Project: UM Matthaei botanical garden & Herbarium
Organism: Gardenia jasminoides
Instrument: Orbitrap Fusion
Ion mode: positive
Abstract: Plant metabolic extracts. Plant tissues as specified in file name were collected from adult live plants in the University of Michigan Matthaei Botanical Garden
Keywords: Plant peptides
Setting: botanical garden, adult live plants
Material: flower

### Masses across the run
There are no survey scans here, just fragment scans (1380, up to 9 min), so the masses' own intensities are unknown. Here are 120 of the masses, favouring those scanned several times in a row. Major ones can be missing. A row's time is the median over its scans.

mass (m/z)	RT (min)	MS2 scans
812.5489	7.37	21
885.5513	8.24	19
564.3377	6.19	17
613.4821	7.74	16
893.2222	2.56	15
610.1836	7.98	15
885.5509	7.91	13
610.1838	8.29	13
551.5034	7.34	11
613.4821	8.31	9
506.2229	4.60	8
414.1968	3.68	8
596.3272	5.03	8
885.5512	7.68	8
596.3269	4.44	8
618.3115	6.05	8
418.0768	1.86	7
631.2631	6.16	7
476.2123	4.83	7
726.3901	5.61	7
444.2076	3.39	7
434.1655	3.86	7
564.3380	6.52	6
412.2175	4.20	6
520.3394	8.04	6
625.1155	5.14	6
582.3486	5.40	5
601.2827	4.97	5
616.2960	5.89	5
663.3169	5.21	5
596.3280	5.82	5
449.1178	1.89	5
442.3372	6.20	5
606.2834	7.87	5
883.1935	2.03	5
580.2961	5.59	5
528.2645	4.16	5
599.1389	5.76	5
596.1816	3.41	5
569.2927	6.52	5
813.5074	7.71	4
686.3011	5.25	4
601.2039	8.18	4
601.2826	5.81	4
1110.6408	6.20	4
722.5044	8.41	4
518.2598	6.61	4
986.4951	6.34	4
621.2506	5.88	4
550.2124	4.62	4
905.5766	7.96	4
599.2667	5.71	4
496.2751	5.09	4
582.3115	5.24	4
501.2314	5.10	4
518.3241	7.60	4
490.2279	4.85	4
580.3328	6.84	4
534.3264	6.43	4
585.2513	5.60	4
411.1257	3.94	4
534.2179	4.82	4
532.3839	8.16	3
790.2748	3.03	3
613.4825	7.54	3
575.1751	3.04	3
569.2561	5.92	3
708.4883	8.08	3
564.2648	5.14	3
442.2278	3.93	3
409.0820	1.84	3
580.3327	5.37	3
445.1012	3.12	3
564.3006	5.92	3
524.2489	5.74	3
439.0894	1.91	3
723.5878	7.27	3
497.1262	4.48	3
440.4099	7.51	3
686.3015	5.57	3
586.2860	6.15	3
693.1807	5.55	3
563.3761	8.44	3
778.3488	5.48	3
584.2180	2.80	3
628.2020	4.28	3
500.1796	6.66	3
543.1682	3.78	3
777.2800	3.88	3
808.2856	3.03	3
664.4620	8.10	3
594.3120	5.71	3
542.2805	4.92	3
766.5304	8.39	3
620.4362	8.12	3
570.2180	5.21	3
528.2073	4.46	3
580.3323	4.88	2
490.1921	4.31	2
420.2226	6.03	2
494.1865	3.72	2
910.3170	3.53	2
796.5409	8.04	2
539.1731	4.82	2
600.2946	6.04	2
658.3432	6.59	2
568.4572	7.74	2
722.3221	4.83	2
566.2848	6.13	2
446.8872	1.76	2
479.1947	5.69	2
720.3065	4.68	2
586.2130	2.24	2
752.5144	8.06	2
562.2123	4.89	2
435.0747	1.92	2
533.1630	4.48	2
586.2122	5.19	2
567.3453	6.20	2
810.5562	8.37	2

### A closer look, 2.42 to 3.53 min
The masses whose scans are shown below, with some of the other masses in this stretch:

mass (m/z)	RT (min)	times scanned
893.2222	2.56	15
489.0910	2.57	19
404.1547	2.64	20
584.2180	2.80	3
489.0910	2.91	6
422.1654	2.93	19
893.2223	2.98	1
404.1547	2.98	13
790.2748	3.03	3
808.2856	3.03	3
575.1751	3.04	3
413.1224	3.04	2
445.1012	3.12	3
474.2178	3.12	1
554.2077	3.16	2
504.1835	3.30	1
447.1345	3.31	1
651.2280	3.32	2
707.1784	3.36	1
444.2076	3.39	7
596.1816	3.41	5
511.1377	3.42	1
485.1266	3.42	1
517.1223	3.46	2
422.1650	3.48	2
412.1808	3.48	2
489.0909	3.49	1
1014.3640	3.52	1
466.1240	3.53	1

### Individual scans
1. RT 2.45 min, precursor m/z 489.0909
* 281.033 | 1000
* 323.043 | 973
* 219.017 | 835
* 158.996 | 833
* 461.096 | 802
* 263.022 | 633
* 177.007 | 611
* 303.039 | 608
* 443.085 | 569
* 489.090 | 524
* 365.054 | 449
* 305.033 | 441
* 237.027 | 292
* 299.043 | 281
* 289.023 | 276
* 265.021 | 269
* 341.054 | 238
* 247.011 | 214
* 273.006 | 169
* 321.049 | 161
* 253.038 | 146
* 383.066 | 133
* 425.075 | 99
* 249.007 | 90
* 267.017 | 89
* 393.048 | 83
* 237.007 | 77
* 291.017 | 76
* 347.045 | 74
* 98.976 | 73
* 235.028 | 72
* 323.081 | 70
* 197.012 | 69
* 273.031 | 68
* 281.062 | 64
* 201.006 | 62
Likely metal adduct ion.

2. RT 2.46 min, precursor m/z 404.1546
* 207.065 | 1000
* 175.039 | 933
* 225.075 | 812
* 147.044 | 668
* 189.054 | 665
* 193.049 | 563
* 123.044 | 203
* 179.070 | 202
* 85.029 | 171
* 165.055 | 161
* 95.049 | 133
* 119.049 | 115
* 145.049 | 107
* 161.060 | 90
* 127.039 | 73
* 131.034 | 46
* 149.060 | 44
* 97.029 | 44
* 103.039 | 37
Likely formula C17H22O10 ([M+NH4]+, ion C17H26NO10+).
Candidates for C17H22O10 [M+NH4]+, with the chance of each: 0.21 COC(=O)C1=COC(OC2OC(CO)C(O)C(O)C2O)C2C(C=O)=CCC12; 0.13 COC(=O)C1=COC(OC2OC(CO)C(O)C(O)C2O)C2C1C=CC21CO1 (in silico); 0.66 something else
Peak assignments: 85.029 C4H5O2+; 95.049 C6H7O+; 97.029 C5H5O2+; 119.049 C8H7O+; 123.044 C7H7O2+; 127.039 C6H7O3+; 131.034 C5H7O4+; 145.049 C6H9O4+; 147.044 C9H7O2+; 149.060 C9H9O2+; 161.060 C10H9O2+; 165.055 C9H9O3+; 175.039 C10H7O3+; 179.070 C10H11O3+; 189.054 C11H9O3+; 193.049 C10H9O4+; 207.065 C11H11O4+; 225.075 C11H13O5+

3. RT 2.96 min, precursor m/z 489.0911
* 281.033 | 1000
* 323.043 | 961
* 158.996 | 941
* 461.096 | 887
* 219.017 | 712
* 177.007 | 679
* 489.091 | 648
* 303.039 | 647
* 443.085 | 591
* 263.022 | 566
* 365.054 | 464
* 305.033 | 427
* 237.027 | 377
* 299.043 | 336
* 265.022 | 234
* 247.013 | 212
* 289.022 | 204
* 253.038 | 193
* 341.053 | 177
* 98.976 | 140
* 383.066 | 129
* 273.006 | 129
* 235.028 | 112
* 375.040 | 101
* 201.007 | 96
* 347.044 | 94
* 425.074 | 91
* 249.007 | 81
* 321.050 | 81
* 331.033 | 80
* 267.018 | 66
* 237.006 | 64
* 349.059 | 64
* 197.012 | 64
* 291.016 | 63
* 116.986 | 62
Likely metal adduct ion.

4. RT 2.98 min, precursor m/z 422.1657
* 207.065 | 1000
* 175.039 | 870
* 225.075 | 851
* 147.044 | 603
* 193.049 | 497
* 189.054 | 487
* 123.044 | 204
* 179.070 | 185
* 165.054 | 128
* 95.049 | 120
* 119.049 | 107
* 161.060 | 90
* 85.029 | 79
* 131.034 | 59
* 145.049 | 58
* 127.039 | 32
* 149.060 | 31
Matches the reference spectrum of gardenoside. Formula C17H24O11, ion [M+NH4]+, structure COC(=O)C1=COC(OC2OC(CO)C(O)C(O)C2O)C2C1C=CC2(O)CO. Ambiguous: Feretoside (COC(=O)C1=COC(OC2OC(CO)C(O)C(O)C2O)C2C(CO)=CC(O)C12) fits too.
Peak assignments: 85.029 C4H5O2+; 95.049 C6H7O+; 123.044 C7H7O2+; 131.034 C5H7O4+; 145.049 C6H9O4+; 147.044 C9H7O2+; 161.060 C10H9O2+; 165.054 C9H9O3+; 175.039 C10H7O3+; 179.070 C10H11O3+; 189.054 C11H9O3+; 193.049 C10H9O4+; 207.065 C11H11O4+; 225.075 C11H13O5+

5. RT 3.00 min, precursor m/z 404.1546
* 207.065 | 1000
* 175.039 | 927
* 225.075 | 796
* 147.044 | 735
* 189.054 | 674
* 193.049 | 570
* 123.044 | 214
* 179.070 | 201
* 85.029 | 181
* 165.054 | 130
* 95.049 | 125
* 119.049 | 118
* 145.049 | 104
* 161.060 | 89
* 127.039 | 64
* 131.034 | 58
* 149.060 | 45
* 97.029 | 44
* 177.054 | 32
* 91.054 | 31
Likely formula C17H22O10 ([M+NH4]+, ion C17H26NO10+).
Candidates for C17H22O10 [M+NH4]+, with the chance of each: 0.21 COC(=O)C1=COC(OC2OC(CO)C(O)C(O)C2O)C2C(C=O)=CCC12; 0.13 COC(=O)C1=COC(OC2OC(CO)C(O)C(O)C2O)C2C1C=CC21CO1 (in silico); 0.66 something else
Peak assignments: 85.029 C4H5O2+; 95.049 C6H7O+; 97.029 C5H5O2+; 119.049 C8H7O+; 123.044 C7H7O2+; 127.039 C6H7O3+; 131.034 C5H7O4+; 145.049 C6H9O4+; 147.044 C9H7O2+; 149.060 C9H9O2+; 161.060 C10H9O2+; 165.054 C9H9O3+; 175.039 C10H7O3+; 179.070 C10H11O3+; 189.054 C11H9O3+; 193.049 C10H9O4+; 207.065 C11H11O4+; 225.075 C11H13O5+

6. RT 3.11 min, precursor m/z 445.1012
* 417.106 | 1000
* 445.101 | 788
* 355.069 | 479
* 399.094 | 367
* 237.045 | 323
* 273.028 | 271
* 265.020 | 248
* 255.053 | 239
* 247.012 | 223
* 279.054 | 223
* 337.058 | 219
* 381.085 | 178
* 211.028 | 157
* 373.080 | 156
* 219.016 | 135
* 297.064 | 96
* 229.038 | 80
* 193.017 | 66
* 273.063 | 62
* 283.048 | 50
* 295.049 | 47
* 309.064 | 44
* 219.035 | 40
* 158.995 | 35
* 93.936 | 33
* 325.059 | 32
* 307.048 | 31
Likely metal adduct ion.

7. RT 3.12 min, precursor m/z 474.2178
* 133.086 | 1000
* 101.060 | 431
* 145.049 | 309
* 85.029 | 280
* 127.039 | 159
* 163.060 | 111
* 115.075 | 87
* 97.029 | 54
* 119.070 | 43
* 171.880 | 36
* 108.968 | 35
Likely formula C18H32O13 ([M+NH4]+, ion C18H36NO13+).
Candidates for C18H32O13 [M+NH4]+, with the chance of each: 0.13 CC(CCCC(=O)O)OC1OC(CO)C(O)C(O)C1OC1OC(CO)C(O)C(O)C1O; 0.87 something else
Peak assignments: 85.029 C4H5O2+; 97.029 C5H5O2+; 101.060 C5H9O2+; 115.075 C6H11O2+; 119.070 C5H11O3+; 127.039 C6H7O3+; 133.086 C6H13O3+; 145.049 C6H9O4+; 163.060 C6H11O5+

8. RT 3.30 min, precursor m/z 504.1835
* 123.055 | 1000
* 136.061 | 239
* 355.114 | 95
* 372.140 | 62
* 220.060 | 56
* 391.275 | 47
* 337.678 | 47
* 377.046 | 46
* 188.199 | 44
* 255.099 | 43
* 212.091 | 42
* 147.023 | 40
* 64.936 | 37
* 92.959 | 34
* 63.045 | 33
Best ion formula, uncertain: C23H31NNaO10+. Another ion of the same compound would help confirm this. Much of the strong signal is not assigned to this ion.

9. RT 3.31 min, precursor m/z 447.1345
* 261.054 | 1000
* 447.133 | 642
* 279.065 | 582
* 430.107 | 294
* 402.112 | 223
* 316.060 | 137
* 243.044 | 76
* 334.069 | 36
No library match. Formula candidates: C28H19N2O4+ 0.57; C20H23N4O6S+ 0.20. If C28H19N2O4+: assigned product ions: 430.107 C28H16NO4+, 402.112 C27H16NO3+, 316.060 C19H10NO4+, 279.065 C17H11O4+, 261.054 C17H9O3+.

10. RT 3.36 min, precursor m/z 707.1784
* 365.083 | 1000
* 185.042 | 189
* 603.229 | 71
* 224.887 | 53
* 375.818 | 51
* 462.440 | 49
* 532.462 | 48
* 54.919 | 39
Best ion formula, uncertain: C30H36NaO18+.
Peak assignments: 185.042 C6H10NaO5+; 365.083 C15H18NaO9+

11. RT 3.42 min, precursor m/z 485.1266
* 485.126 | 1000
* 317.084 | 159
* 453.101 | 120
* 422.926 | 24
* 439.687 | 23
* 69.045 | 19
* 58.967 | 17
Best ion formula, uncertain: C19H26NaO13+.
Candidates for C19H26O13 [M+Na]+, with the chance of each: 0.11 Saccharumoside C, COC(=O)c1cc(OC2OC(COC3OCC(O)(CO)C3O)C(O)C(O)C2O)ccc1O; 0.89 something else
Peak assignments: 317.084 C11H18NaO9+; 453.101 C18H22NaO12+ (CH4O lost); 485.126 C19H26NaO13+ precursor

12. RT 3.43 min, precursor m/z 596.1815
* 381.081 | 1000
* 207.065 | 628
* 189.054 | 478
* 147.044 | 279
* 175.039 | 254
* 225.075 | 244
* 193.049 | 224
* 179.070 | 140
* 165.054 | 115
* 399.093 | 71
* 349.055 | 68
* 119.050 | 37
Likely formula C23H30O17 ([M+NH4]+, ion C23H34NO17+). Likely class: Prenol lipids.
Peak assignments: 147.044 C9H7O2+; 165.054 C9H9O3+; 175.039 C10H7O3+; 179.070 C10H11O3+; 189.054 C11H9O3+; 193.049 C10H9O4+; 207.065 C11H11O4+; 225.075 C11H13O5+; 399.093 C17H19O11+

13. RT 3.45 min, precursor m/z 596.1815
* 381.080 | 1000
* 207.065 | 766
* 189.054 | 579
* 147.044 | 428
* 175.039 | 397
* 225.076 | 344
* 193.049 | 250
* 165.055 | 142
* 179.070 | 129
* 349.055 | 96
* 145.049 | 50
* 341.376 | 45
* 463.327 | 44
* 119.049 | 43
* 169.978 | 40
Likely formula C23H30O17 ([M+NH4]+, ion C23H34NO17+).
Peak assignments: 119.049 C8H7O+; 145.049 C6H9O4+; 147.044 C9H7O2+; 165.055 C9H9O3+; 175.039 C10H7O3+; 179.070 C10H11O3+; 189.054 C11H9O3+; 193.049 C10H9O4+; 207.065 C11H11O4+; 225.076 C11H13O5+

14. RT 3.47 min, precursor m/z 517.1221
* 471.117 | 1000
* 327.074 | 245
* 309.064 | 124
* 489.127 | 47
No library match. Formula candidates: C25H22N2NaO9+ 0.16. Precursor loses CH2O2 to 471.117.

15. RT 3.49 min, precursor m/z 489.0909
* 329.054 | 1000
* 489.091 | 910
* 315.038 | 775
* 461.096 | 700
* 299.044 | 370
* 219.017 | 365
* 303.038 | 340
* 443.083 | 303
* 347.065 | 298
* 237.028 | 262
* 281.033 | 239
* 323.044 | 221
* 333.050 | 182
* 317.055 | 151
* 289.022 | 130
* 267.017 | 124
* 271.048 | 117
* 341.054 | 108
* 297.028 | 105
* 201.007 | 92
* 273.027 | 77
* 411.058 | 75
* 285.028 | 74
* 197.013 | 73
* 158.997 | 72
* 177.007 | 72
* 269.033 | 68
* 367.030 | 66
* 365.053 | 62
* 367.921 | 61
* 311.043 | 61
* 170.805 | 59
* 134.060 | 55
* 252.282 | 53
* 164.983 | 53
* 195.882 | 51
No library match. No formula scored well. Precursor loses CO to 461.096. Fragments with one fitting formula: 134.060 C8H8NO+.

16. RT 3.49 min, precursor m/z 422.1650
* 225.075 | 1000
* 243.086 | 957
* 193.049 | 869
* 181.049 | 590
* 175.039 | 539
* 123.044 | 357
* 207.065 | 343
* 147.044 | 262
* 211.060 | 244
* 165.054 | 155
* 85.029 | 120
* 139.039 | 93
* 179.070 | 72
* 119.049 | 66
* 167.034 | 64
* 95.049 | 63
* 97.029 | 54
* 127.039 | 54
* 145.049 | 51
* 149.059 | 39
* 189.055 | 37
Likely formula C17H24O11 ([M+NH4]+, ion C17H28NO11+).
Candidates for C17H24O11 [M+NH4]+, with the chance of each: 0.07 Feretoside, COC(=O)C1=COC(OC2OC(CO)C(O)C(O)C2O)C2C(CO)=CC(O)C12; 0.05 COC(=O)C1=COC(OC2OC(CO)C(O)C(O)C2O)C2C1(O)CC1OC12C; 0.03 gardenoside, COC(=O)C1=COC(OC2OC(CO)C(O)C(O)C2O)C2C1C=CC2(O)CO; 0.85 something else
Peak assignments: 85.029 C4H5O2+; 95.049 C6H7O+; 97.029 C5H5O2+; 119.049 C8H7O+; 123.044 C7H7O2+; 127.039 C6H7O3+; 139.039 C7H7O3+; 145.049 C6H9O4+; 147.044 C9H7O2+; 165.054 C9H9O3+; 167.034 C8H7O4+; 175.039 C10H7O3+; 179.070 C10H11O3+; 181.049 C9H9O4+; 193.049 C10H9O4+; 207.065 C11H11O4+; 211.060 C10H11O5+; 225.075 C11H13O5+; 243.086 C11H15O6+

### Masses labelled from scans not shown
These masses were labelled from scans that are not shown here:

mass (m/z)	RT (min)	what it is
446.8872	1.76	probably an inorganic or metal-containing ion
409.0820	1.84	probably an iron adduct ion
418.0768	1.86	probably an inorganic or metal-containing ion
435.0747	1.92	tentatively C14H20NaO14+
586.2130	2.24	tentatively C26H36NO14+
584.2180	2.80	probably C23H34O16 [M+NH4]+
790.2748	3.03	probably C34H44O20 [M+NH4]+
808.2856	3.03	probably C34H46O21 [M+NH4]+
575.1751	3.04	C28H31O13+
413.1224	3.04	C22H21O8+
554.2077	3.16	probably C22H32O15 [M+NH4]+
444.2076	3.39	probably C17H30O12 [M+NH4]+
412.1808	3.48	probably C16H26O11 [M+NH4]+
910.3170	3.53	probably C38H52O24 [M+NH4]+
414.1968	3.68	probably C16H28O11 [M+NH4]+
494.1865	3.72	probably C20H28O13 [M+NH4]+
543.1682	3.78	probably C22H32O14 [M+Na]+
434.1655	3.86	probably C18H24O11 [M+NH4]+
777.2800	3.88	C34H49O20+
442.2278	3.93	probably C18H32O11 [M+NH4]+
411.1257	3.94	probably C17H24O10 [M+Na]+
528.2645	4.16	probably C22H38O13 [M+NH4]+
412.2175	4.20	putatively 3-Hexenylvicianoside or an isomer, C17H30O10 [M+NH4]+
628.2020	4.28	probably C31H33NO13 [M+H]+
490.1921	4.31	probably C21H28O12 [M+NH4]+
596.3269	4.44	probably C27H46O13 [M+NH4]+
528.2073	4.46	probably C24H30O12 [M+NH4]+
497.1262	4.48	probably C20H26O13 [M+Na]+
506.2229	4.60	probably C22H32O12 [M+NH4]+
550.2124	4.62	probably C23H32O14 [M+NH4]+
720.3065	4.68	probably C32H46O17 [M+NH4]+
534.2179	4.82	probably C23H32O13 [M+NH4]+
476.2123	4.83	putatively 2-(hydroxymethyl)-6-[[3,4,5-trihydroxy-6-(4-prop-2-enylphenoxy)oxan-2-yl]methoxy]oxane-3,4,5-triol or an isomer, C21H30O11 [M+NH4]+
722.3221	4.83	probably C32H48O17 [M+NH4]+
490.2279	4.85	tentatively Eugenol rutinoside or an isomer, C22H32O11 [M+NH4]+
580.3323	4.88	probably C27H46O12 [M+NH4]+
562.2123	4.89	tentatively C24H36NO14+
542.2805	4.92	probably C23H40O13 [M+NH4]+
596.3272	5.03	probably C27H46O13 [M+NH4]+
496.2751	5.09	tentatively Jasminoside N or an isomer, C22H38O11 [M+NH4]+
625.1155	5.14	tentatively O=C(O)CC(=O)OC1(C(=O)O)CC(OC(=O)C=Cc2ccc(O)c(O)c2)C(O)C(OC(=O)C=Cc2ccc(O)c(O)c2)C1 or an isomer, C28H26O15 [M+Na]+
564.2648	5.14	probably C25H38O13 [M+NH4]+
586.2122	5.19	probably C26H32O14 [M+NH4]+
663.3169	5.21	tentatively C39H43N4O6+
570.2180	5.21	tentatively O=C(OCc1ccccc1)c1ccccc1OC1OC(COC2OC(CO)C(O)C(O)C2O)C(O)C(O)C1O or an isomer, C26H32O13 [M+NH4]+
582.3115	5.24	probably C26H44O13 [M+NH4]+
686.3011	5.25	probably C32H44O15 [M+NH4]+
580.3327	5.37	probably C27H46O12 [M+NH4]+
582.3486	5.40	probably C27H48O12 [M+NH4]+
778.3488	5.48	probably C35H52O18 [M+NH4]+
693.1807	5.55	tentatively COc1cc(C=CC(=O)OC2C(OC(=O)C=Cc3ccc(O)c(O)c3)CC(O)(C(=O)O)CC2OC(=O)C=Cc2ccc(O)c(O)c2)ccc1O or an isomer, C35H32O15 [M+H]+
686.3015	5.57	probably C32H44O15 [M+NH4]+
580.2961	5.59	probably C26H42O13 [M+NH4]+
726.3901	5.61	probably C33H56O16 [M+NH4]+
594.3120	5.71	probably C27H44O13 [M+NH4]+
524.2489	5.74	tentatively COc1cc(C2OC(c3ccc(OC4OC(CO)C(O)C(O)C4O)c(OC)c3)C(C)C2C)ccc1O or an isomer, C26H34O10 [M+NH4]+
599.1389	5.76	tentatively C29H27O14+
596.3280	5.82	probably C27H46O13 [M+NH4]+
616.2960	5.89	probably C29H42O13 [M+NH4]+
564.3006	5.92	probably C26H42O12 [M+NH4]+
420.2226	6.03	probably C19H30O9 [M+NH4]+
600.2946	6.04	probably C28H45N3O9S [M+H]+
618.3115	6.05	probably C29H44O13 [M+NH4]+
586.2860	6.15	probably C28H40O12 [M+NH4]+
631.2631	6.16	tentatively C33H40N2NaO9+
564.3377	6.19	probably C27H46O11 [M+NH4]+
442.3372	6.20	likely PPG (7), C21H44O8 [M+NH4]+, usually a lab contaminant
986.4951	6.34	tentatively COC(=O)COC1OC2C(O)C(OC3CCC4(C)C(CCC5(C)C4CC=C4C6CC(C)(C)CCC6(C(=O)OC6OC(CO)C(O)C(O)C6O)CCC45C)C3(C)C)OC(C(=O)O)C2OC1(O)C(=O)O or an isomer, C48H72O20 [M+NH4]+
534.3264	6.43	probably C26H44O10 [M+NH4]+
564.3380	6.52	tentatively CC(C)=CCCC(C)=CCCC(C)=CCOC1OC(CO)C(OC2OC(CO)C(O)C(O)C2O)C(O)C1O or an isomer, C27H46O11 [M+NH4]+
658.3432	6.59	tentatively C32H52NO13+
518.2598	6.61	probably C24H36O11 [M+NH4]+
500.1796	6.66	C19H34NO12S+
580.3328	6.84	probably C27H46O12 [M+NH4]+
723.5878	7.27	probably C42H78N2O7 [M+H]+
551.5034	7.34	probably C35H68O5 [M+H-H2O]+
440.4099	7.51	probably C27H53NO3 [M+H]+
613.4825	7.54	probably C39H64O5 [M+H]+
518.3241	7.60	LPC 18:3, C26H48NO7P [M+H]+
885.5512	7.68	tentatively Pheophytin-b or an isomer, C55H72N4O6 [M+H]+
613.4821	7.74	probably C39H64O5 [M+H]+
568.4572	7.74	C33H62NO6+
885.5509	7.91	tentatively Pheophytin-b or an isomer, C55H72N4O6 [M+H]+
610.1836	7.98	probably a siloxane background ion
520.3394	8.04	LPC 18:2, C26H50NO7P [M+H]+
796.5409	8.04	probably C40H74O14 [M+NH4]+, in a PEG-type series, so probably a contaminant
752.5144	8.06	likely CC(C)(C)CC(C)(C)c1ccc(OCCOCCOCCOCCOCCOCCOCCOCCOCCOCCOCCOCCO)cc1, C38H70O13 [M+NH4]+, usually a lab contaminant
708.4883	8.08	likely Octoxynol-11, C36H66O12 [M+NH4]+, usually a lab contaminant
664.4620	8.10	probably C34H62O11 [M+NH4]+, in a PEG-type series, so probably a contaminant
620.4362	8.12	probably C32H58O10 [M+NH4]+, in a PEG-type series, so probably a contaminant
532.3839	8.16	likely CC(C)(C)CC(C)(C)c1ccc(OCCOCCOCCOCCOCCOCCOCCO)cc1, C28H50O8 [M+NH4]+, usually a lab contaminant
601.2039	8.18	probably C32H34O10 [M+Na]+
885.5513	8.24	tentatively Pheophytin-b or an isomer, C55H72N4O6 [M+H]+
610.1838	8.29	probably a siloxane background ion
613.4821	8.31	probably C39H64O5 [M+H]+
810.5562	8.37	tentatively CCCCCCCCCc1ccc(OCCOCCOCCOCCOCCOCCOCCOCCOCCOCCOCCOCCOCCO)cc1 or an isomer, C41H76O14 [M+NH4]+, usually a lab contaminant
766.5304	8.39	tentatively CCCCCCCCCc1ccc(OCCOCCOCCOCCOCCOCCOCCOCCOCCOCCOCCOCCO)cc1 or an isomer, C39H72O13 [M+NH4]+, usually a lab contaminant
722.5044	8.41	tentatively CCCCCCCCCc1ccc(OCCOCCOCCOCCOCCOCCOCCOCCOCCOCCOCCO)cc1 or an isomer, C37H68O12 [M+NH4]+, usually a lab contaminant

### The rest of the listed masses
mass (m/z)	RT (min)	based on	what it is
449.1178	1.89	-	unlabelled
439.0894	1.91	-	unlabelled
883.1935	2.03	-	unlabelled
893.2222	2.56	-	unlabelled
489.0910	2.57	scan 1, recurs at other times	probably a metal adduct ion (perhaps background, or a peak's tail)
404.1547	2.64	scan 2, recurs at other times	probably C17H22O10 [M+NH4]+ (perhaps background, or a peak's tail)
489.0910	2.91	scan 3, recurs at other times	probably a metal adduct ion (perhaps background, or a peak's tail)
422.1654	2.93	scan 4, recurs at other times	putatively gardenoside or an isomer, C17H24O11 [M+NH4]+ (perhaps background, or a peak's tail)
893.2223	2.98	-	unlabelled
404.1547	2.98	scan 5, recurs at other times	probably C17H22O10 [M+NH4]+ (perhaps background, or a peak's tail)
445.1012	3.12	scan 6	probably a metal adduct ion
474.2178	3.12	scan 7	probably C18H32O13 [M+NH4]+
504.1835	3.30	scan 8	tentatively C23H31NNaO10+ (the spectrum may be mixed)
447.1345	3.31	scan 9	unlabelled
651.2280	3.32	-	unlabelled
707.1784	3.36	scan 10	tentatively C30H36NaO18+
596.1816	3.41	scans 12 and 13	probably C23H30O17 [M+NH4]+
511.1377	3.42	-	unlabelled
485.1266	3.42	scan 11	tentatively C19H26NaO13+
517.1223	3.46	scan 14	unlabelled
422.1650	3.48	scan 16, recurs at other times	probably C17H24O11 [M+NH4]+ (perhaps background, or a peak's tail)
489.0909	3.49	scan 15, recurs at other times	unlabelled (perhaps background, or a peak's tail)
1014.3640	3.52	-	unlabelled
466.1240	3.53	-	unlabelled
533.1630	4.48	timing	probably [M+Na]+ of the molecule that gives 528.2073 (C24H30O12)
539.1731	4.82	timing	probably [M+Na]+ of the molecule that gives 534.2179 (C23H32O13)
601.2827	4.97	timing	probably [M+Na]+ of the molecule that gives 596.3272 (C27H46O13)
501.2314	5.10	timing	probably [M+Na]+ of the molecule that gives 496.2751 (tentatively Jasminoside N or an isomer)
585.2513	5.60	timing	probably [M+Na]+ of the molecule that gives 580.2961 (C26H42O13)
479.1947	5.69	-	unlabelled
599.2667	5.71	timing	probably [M+Na]+ of the molecule that gives 594.3120 (C27H44O13)
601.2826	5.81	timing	probably [M+Na]+ of the molecule that gives 596.3280 (C27H46O13)
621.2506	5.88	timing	probably [M+Na]+ of the molecule that gives 616.2960 (C29H42O13)
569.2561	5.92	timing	probably [M+Na]+ of the molecule that gives 564.3006 (C26H42O12)
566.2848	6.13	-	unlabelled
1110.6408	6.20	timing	probably [2M+NH4]+ of the molecule that gives 564.3377 (C27H46O11)
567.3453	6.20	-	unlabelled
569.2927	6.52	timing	probably [M+Na]+ of the molecule that gives 564.3380 (C27H46O11)
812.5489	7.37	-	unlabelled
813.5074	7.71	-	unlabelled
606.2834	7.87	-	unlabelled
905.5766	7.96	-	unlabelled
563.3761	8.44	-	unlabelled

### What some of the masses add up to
- At 4.46 min, 2 masses probably come from one molecule, C24H30O12: 528.2073 [M+NH4]+ and 533.1630 [M+Na]+.
- At 4.82 min, 2 masses probably come from one molecule, C23H32O13: 534.2179 [M+NH4]+ and 539.1731 [M+Na]+.
- At 5.03 min, 2 masses probably come from one molecule, C27H46O13: 596.3272 [M+NH4]+ and 601.2827 [M+Na]+.
- At 5.09 min, 2 masses probably come from one molecule, tentatively Jasminoside N or an isomer (C22H38O11): 496.2751 [M+NH4]+ and 501.2314 [M+Na]+.
- At 5.59 min, 2 masses probably come from one molecule, C26H42O13: 580.2961 [M+NH4]+ and 585.2513 [M+Na]+.
- At 5.71 min, 2 masses probably come from one molecule, C27H44O13: 594.3120 [M+NH4]+ and 599.2667 [M+Na]+.
- At 5.82 min, 2 masses probably come from one molecule, C27H46O13: 596.3280 [M+NH4]+ and 601.2826 [M+Na]+.
- At 5.89 min, 2 masses probably come from one molecule, C29H42O13: 616.2960 [M+NH4]+ and 621.2506 [M+Na]+.
- At 5.92 min, 2 masses probably come from one molecule, C26H42O12: 564.3006 [M+NH4]+ and 569.2561 [M+Na]+.
- At 6.19 min, 2 masses probably come from one molecule, C27H46O11: 564.3377 [M+NH4]+ and 1110.6408 [2M+NH4]+.
- At 6.52 min, 2 masses probably come from one molecule, tentatively CC(C)=CCCC(C)=CCCC(C)=CCOC1OC(CO)C(OC2OC(CO)C(O)C(O)C2O)C(O)C1O or an isomer (C27H46O11): 564.3380 [M+NH4]+ and 569.2927 [M+Na]+.